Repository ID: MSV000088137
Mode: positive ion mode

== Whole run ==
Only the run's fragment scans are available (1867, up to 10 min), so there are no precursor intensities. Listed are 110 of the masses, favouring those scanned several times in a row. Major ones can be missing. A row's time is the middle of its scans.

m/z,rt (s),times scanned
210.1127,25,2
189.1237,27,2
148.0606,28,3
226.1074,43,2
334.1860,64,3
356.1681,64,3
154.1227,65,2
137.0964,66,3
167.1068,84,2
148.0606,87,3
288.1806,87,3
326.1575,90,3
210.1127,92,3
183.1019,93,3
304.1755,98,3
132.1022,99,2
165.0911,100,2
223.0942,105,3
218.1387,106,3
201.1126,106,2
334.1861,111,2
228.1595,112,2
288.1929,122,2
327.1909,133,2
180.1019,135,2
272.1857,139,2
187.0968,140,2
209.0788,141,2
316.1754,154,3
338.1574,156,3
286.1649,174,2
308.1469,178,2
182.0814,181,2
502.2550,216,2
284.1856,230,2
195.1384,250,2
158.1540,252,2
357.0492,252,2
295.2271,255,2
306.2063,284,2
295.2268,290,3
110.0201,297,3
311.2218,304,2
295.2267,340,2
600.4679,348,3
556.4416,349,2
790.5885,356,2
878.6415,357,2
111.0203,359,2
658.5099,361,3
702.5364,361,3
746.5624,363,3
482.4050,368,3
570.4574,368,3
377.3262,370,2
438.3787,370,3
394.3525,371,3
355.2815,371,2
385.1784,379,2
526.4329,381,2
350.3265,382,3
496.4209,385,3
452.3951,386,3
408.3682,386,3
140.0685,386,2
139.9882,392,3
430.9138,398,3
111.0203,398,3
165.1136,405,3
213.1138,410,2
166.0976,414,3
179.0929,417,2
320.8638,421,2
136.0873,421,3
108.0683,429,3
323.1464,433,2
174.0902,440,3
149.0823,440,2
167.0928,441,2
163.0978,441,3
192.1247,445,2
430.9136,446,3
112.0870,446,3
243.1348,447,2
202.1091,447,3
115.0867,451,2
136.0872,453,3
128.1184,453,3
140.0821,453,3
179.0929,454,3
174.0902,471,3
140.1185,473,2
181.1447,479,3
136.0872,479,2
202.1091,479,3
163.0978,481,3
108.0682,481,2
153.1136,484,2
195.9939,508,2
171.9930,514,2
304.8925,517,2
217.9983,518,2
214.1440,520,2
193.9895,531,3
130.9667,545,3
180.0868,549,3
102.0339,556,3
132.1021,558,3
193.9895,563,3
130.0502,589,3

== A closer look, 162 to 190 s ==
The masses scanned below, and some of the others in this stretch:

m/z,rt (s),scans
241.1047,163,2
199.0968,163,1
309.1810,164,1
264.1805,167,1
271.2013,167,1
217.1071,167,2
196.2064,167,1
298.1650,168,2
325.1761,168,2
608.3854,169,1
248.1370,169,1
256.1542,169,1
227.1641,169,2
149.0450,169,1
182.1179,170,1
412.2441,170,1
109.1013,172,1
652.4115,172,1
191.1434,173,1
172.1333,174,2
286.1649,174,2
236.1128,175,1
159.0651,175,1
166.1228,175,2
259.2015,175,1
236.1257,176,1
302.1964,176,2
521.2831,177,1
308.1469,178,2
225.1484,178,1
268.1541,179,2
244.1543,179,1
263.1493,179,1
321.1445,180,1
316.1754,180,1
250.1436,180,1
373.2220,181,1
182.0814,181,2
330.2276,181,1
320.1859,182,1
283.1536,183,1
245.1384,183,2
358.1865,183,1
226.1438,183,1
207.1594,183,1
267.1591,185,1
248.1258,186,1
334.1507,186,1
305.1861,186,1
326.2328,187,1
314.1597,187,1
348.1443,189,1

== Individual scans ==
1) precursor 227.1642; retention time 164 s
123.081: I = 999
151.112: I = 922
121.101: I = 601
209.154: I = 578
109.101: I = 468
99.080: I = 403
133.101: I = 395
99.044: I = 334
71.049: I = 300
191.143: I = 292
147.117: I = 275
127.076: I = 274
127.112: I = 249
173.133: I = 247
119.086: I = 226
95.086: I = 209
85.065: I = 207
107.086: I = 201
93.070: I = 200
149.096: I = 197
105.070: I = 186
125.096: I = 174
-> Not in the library, but it fragments like 7-methylidene-10-oxo-4-propan-2-ylundec-5-enoic acid (C=C(C=CC(CCC(=O)O)C(C)C)CCC(C)=O) offset by -26.0157 = -C2H2. Ion C13H23O3+, neutral C13H22O3. The formula is firmer than the structure.
Peak formulas, by exact mass: 71.049 = C4H7O+; 85.065 = C5H9O+; 93.070 = C7H9+; 95.086 = C7H11+; 99.044 = C5H7O2+; 105.070 = C8H9+; 107.086 = C8H11+; 109.101 = C8H13+; 119.086 = C9H11+; 121.101 = C9H13+; 123.081 = C8H11O+; 127.076 = C7H11O2+; 127.112 = C8H15O+; 133.101 = C10H13+; 147.117 = C11H15+; 149.096 = C10H13O+; 151.112 = C10H15O+; 173.133 = C13H17+; 191.143 = C13H19O+; 209.154 = C13H21O2+

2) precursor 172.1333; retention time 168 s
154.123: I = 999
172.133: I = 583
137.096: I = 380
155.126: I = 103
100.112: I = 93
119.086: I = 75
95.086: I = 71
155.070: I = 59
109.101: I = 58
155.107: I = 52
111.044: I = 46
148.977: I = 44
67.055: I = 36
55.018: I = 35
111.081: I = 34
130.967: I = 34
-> [M+H]+ of C9H17NO2. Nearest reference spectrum gabapentin, NCC1(CC(=O)O)CCCCC1; the fit is partial, so an isomer is as likely. Compound class: Organic acids and derivatives / Carboxylic acids and derivatives.
Peak formulas, by exact mass: 55.018 = C3H3O+; 67.055 = C5H7+; 95.086 = C7H11+; 109.101 = C8H13+; 119.086 = C9H11+; 137.096 = C9H13O+; 154.123 = C9H16NO+; 155.107 = C9H15O2+; 172.133 = precursor

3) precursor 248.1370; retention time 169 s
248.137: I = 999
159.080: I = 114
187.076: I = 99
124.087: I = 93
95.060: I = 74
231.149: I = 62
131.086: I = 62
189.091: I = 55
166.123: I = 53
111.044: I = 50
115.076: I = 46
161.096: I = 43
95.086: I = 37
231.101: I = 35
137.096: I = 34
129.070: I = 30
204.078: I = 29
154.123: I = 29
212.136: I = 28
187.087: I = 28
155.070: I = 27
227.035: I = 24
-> Low-mass fragments fit 166.123 C10H16NO+, 154.123 C9H16NO+, 137.096 C9H13O+, 124.087 C6H10N3+, 115.076 C6H11O2+, 111.044 C6H7O2+, 95.086 C7H11+, 95.060 C5H7N2+.

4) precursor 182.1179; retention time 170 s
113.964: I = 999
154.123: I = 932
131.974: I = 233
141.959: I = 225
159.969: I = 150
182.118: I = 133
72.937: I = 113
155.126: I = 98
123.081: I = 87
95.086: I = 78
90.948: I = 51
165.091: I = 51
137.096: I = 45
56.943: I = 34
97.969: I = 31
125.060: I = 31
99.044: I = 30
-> Best ion formula, uncertain: C10H16NO2+. This ion alone may not settle the call. Much of the strong signal is not assigned to this ion.

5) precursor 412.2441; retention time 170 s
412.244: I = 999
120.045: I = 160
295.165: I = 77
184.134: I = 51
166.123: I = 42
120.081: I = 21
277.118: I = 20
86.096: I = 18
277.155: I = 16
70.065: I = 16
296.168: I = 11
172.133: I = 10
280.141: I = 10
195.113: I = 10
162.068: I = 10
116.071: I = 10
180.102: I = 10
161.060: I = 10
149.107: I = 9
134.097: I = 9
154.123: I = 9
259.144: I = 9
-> Low-mass fragments fit 166.123 C10H16NO+, 154.123 C9H16NO+, 149.107 C9H13N2+, 134.097 C9H12N+, 120.081 C8H10N+, 116.071 C5H10NO2+, 86.096 C5H12N+, 70.065 C4H8N+.

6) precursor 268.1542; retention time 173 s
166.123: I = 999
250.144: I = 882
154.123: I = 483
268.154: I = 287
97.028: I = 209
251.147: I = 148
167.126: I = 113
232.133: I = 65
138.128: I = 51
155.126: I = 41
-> C14H22NO4+; most likely C14H21NO4 as [M+H]+. No structure assigned.
Peak formulas, by exact mass: 97.028 = C5H5O2+; 138.128 = C9H16N+; 154.123 = C9H16NO+; 166.123 = C10H16NO+; 232.133 = C14H18NO2+; 250.144 = C14H20NO3+; 268.154 = precursor

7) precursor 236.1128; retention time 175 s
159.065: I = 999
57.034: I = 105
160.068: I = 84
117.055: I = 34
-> Likely triacetin, CC(=O)OCC(COC(C)=O)OC(C)=O (C9H14O6, [M+NH4]+).
Peak formulas, by exact mass: 57.034 = C3H5O+; 159.065 = C7H11O4+
Candidates for C9H14O6 [M+NH4]+, with the chance of each: triacetin, CC(=O)OCC(COC(C)=O)OC(C)=O, p=0.80; something else, p=0.20

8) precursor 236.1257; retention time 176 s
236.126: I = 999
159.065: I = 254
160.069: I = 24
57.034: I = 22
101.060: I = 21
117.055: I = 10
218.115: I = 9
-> Best ion formula, uncertain: C11H19NNaO3+.
Peak formulas, by exact mass: 57.034 = C3H5O+; 101.060 = C5H9O2+; 117.055 = C5H9O3+; 236.126 = precursor

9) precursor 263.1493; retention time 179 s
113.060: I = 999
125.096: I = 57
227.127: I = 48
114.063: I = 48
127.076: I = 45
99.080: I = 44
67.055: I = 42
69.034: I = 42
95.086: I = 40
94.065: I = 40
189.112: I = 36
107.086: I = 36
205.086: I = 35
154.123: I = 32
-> C12H23O6+; most likely C12H22O6 as [M+H]+. No structure assigned.
Peak formulas, by exact mass: 67.055 = C5H7+; 69.034 = C4H5O+; 99.080 = C6H11O+; 113.060 = C6H9O2+; 125.096 = C8H13O+; 127.076 = C7H11O2+; 227.127 = C12H19O4+

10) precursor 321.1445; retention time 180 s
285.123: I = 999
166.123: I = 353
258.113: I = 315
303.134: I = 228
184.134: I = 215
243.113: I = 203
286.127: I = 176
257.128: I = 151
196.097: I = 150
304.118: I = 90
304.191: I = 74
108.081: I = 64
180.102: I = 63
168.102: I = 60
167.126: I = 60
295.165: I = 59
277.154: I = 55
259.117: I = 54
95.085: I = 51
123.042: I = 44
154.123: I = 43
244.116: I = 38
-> C16H21N2O5+; most likely C16H20N2O5 as [M+H]+. No structure assigned.
Peak formulas, by exact mass: 95.085 = C7H11+; 108.081 = C7H10N+; 154.123 = C9H16NO+; 166.123 = C10H16NO+; 168.102 = C9H14NO2+; 180.102 = C10H14NO2+; 184.134 = C10H18NO2+; 196.097 = C10H14NO3+; 243.113 = C14H15N2O2+; 257.128 = C15H17N2O2+; 258.113 = C15H16NO3+; 277.154 = C15H21N2O3+; 285.123 = C16H17N2O3+; 303.134 = C16H19N2O4+; 304.118 = C16H18NO5+

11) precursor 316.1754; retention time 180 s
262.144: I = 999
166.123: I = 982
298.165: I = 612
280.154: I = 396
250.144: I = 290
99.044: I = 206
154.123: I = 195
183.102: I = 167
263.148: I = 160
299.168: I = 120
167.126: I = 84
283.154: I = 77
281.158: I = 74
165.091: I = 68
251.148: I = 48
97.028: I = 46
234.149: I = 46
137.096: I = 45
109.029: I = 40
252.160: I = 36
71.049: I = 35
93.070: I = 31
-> C15H26NO6+; most likely C15H25NO6 as [M+H]+. No structure assigned.
Peak formulas, by exact mass: 97.028 = C5H5O2+; 99.044 = C5H7O2+; 137.096 = C9H13O+; 154.123 = C9H16NO+; 165.091 = C10H13O2+; 166.123 = C10H16NO+; 183.102 = C10H15O3+; 234.149 = C14H20NO2+; 250.144 = C14H20NO3+; 262.144 = C15H20NO3+; 280.154 = C15H22NO4+; 298.165 = C15H24NO5+
Candidates for C15H25NO6 [M+H]+, with the chance of each: O=C(CN1CC2(CCCCC2)CC1=O)C(O)C(O)C(O)CO (in silico), p=0.15; something else, p=0.85

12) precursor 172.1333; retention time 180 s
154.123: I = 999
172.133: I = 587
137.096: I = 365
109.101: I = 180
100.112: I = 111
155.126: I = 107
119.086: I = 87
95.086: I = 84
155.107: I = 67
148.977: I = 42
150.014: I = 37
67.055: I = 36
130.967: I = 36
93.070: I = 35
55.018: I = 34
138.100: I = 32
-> [M+H]+ of gabapentin (C9H17NO2); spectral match. NCC1(CC(=O)O)CCCCC1. (Organic acids and derivatives / Carboxylic acids and derivatives).
Peak formulas, by exact mass: 55.018 = C3H3O+; 67.055 = C5H7+; 93.070 = C7H9+; 95.086 = C7H11+; 109.101 = C8H13+; 119.086 = C9H11+; 137.096 = C9H13O+; 154.123 = C9H16NO+; 155.107 = C9H15O2+; 172.133 = precursor

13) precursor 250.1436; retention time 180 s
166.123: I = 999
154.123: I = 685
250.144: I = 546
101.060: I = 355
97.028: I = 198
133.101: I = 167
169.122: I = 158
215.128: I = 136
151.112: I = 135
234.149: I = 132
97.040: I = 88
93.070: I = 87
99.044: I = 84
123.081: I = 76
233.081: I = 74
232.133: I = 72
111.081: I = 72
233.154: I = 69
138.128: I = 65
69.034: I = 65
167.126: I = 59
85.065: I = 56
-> Appears at about the same time as scan 6, and together they fit one molecule, C14H21NO4, as [M+H]+ there and [M+H-H2O]+ here. That would make the ion C14H20NO3+.
Peak formulas, by exact mass: 69.034 = C4H5O+; 85.065 = C5H9O+; 93.070 = C7H9+; 97.028 = C5H5O2+; 99.044 = C5H7O2+; 101.060 = C5H9O2+; 111.081 = C7H11O+; 123.081 = C8H11O+; 133.101 = C10H13+; 138.128 = C9H16N+; 151.112 = C10H15O+; 154.123 = C9H16NO+; 166.123 = C10H16NO+; 169.122 = C10H17O2+; 232.133 = C14H18NO2+; 250.144 = precursor

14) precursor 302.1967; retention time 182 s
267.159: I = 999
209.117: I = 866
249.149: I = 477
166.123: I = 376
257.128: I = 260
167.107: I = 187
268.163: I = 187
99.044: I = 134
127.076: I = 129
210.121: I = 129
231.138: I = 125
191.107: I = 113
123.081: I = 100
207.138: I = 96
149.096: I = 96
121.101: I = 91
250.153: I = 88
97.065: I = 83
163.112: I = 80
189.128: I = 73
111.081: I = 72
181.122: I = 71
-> Composition C15H28NO5+; not identified further.
Peak formulas, by exact mass: 97.065 = C6H9O+; 99.044 = C5H7O2+; 111.081 = C7H11O+; 121.101 = C9H13+; 123.081 = C8H11O+; 127.076 = C7H11O2+; 149.096 = C10H13O+; 163.112 = C11H15O+; 166.123 = C10H16NO+; 167.107 = C10H15O2+; 181.122 = C11H17O2+; 189.128 = C13H17O+; 191.107 = C12H15O2+; 207.138 = C13H19O2+; 209.117 = C12H17O3+; 231.138 = C15H19O2+; 249.149 = C15H21O3+; 267.159 = C15H23O4+

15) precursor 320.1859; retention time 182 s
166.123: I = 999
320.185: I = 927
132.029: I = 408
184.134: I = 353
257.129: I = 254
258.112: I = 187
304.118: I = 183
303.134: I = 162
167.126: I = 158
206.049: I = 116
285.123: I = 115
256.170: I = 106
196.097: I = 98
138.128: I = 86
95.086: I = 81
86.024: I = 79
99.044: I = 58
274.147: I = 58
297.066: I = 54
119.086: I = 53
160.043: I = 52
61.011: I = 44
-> C18H26NO4+; most likely C18H25NO4 as [M+H]+. No structure assigned.
Peak formulas, by exact mass: 86.024 = C3H4NO2+; 95.086 = C7H11+; 99.044 = C5H7O2+; 119.086 = C9H11+; 132.029 = C4H6NO4+; 138.128 = C9H16N+; 166.123 = C10H16NO+; 184.134 = C10H18NO2+; 196.097 = C10H14NO3+; 256.170 = C17H22NO+; 258.112 = C15H16NO3+; 320.185 = precursor

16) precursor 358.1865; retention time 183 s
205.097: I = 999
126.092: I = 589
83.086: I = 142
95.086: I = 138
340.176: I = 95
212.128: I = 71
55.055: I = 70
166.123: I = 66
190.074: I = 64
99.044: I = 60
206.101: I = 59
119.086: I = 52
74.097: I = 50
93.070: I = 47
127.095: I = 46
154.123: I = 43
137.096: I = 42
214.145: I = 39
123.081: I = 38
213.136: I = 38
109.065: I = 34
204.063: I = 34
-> Low-mass fragments fit 166.123 C10H16NO+, 126.092 C7H12NO+, 119.086 C9H11+, 99.044 C5H7O2+, 95.086 C7H11+, 83.086 C6H11+, 74.097 C4H12N+, 55.055 C4H7+.

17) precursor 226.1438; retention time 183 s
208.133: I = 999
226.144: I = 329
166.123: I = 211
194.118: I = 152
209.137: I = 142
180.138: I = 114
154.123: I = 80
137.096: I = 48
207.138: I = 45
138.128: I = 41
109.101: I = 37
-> C12H20NO3+; most likely C12H19NO3 as [M+H]+. No structure assigned.
Peak formulas, by exact mass: 137.096 = C9H13O+; 138.128 = C9H16N+; 154.123 = C9H16NO+; 166.123 = C10H16NO+; 180.138 = C11H18NO+; 194.118 = C11H16NO2+; 208.133 = C12H18NO2+; 226.144 = precursor

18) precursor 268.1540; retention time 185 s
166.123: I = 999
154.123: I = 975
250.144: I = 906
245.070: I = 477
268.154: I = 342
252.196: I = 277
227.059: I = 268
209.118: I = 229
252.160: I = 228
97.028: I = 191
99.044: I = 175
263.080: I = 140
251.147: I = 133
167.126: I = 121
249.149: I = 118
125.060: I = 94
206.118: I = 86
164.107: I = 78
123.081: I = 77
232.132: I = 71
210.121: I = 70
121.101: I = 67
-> Best ion formula, uncertain: C14H22NO4+. This ion alone may not settle the call.
Peak formulas, by exact mass: 97.028 = C5H5O2+; 99.044 = C5H7O2+; 121.101 = C9H13+; 123.081 = C8H11O+; 125.060 = C7H9O2+; 154.123 = C9H16NO+; 164.107 = C10H14NO+; 166.123 = C10H16NO+; 206.118 = C12H16NO2+; 209.118 = C12H17O3+; 250.144 = C14H20NO3+; 268.154 = precursor

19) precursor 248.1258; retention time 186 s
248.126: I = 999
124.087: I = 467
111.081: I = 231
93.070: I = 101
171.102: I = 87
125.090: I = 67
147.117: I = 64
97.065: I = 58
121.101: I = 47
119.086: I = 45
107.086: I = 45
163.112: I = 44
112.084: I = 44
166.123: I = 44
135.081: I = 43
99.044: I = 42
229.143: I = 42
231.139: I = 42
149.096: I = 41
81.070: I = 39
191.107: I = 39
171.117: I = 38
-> Comes out with scan 17, and together they fit one molecule, C12H19NO3, as [M+H]+ there and [M+Na]+ here. That would make the ion C12H19NNaO3+.
Peak formulas, by exact mass: 81.070 = C6H9+; 93.070 = C7H9+; 97.065 = C6H9O+; 99.044 = C5H7O2+; 107.086 = C8H11+; 111.081 = C7H11O+; 119.086 = C9H11+; 121.101 = C9H13+; 135.081 = C9H11O+; 147.117 = C11H15+; 149.096 = C10H13O+; 163.112 = C11H15O+; 166.123 = C10H16NO+; 171.102 = C9H15O3+; 191.107 = C12H15O2+; 248.126 = precursor

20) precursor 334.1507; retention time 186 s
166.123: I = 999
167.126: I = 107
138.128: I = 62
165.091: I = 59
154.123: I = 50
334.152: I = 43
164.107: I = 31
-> Low-mass fragments fit 166.123 C10H16NO+, 154.123 C9H16NO+, 138.128 C9H16N+. Formula candidates: C14H24NO8+, score 0.23; C15H28NO3S2+, score 0.17.

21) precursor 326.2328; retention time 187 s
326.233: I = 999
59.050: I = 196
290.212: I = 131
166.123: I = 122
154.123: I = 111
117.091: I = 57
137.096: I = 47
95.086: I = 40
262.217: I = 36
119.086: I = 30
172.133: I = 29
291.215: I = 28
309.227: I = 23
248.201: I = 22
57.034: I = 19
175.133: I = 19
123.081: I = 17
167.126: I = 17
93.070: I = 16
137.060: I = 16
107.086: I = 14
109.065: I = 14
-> C18H32NO4+; most likely C18H31NO4 as [M+H]+. No structure assigned.
Peak formulas, by exact mass: 57.034 = C3H5O+; 59.050 = C3H7O+; 93.070 = C7H9+; 95.086 = C7H11+; 107.086 = C8H11+; 109.065 = C7H9O+; 117.091 = C6H13O2+; 119.086 = C9H11+; 123.081 = C8H11O+; 137.060 = C8H9O2+; 137.096 = C9H13O+; 154.123 = C9H16NO+; 166.123 = C10H16NO+; 172.133 = C9H18NO2+; 175.133 = C9H19O3+; 248.201 = C16H26NO+; 262.217 = C17H28NO+; 290.212 = C18H28NO2+; 326.233 = precursor
Candidates for C18H31NO4 [M+H]+, with the chance of each: O=C(O)CC1(CNCC2(CC(=O)O)CCCCC2)CCCCC1, p=0.13; something else, p=0.87

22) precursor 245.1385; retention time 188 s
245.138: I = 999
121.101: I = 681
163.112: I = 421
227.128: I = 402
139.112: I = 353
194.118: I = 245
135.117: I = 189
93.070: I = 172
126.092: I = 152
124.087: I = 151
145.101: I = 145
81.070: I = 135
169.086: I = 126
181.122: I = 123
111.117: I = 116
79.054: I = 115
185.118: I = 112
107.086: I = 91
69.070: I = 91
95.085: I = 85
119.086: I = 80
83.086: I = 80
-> C12H21O5+; most likely C12H20O5 as [M+H]+. No structure assigned.
Peak formulas, by exact mass: 69.070 = C5H9+; 79.054 = C6H7+; 81.070 = C6H9+; 83.086 = C6H11+; 93.070 = C7H9+; 95.085 = C7H11+; 107.086 = C8H11+; 111.117 = C8H15+; 119.086 = C9H11+; 121.101 = C9H13+; 135.117 = C10H15+; 139.112 = C9H15O+; 145.101 = C11H13+; 163.112 = C11H15O+; 169.086 = C9H13O3+; 181.122 = C11H17O2+; 185.118 = C10H17O3+; 227.128 = C12H19O4+; 245.138 = precursor
Candidates for C12H20O5 [M+H]+, with the chance of each: Pandangolide 1a, CC1CCCCCC(O)C(=O)C(O)CC(=O)O1, p=0.09; 6-[5-(carboxymethyl)oxolan-2-yl]hexanoic acid, O=C(O)CCCCCC1CCC(CC(=O)O)O1, p=0.05; O=C(O)CCCCCCCC1OC(=O)CC1O, p=0.03; something else, p=0.83

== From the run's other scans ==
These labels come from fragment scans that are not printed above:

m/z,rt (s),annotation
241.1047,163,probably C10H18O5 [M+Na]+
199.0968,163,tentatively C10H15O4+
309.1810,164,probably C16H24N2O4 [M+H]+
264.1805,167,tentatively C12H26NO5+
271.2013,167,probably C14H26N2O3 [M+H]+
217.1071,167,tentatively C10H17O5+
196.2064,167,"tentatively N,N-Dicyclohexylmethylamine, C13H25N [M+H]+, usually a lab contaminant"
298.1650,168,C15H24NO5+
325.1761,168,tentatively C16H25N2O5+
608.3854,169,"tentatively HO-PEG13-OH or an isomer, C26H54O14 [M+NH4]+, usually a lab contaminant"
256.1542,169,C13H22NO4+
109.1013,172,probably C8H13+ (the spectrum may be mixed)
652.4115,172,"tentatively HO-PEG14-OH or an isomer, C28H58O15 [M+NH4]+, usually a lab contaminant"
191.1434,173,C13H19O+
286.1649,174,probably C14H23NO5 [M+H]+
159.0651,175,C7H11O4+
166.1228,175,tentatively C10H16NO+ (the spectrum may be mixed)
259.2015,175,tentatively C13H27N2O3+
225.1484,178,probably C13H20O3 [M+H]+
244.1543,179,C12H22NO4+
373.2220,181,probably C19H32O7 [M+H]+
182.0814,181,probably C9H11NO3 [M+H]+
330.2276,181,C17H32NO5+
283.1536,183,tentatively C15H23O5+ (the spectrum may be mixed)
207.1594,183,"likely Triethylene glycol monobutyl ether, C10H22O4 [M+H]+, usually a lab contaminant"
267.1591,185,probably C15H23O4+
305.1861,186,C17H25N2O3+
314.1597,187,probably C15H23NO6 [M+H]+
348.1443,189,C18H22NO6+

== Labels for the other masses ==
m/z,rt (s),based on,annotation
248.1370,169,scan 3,unknown
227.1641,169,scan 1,C13H23O3+
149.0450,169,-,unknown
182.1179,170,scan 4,tentatively C10H16NO2+ (the spectrum may be mixed)
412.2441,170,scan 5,unknown
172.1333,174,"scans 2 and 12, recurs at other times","putatively gabapentin, C9H17NO2 [M+H]+ (perhaps background, or a peak's tail)"
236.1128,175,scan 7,"likely triacetin, C9H14O6 [M+NH4]+"
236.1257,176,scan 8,tentatively C11H19NNaO3+
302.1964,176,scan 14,C15H28NO5+
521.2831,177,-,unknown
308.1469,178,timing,probably [M+Na]+ of the molecule that gives 286.1649 (C14H23NO5)
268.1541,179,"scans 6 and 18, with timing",probably [M+H-H2O]+ of the molecule that gives 286.1649 (C14H23NO5)
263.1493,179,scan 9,probably C12H22O6 [M+H]+
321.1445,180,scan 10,probably C16H20N2O5 [M+H]+
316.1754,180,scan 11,probably C15H25NO6 [M+H]+
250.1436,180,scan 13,C14H20NO3+
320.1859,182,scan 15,probably C18H25NO4 [M+H]+
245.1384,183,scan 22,probably C12H20O5 [M+H]+
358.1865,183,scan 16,unknown
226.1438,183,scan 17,probably C12H19NO3 [M+H]+
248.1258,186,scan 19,probably C12H19NNaO3+
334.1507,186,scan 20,unknown
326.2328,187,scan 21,probably C18H31NO4 [M+H]+

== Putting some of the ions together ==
- At 174 s, 3 masses probably come from one molecule, C14H23NO5: 286.1649 [M+H]+, 308.1469 [M+Na]+ and 268.1541 [M+H-H2O]+.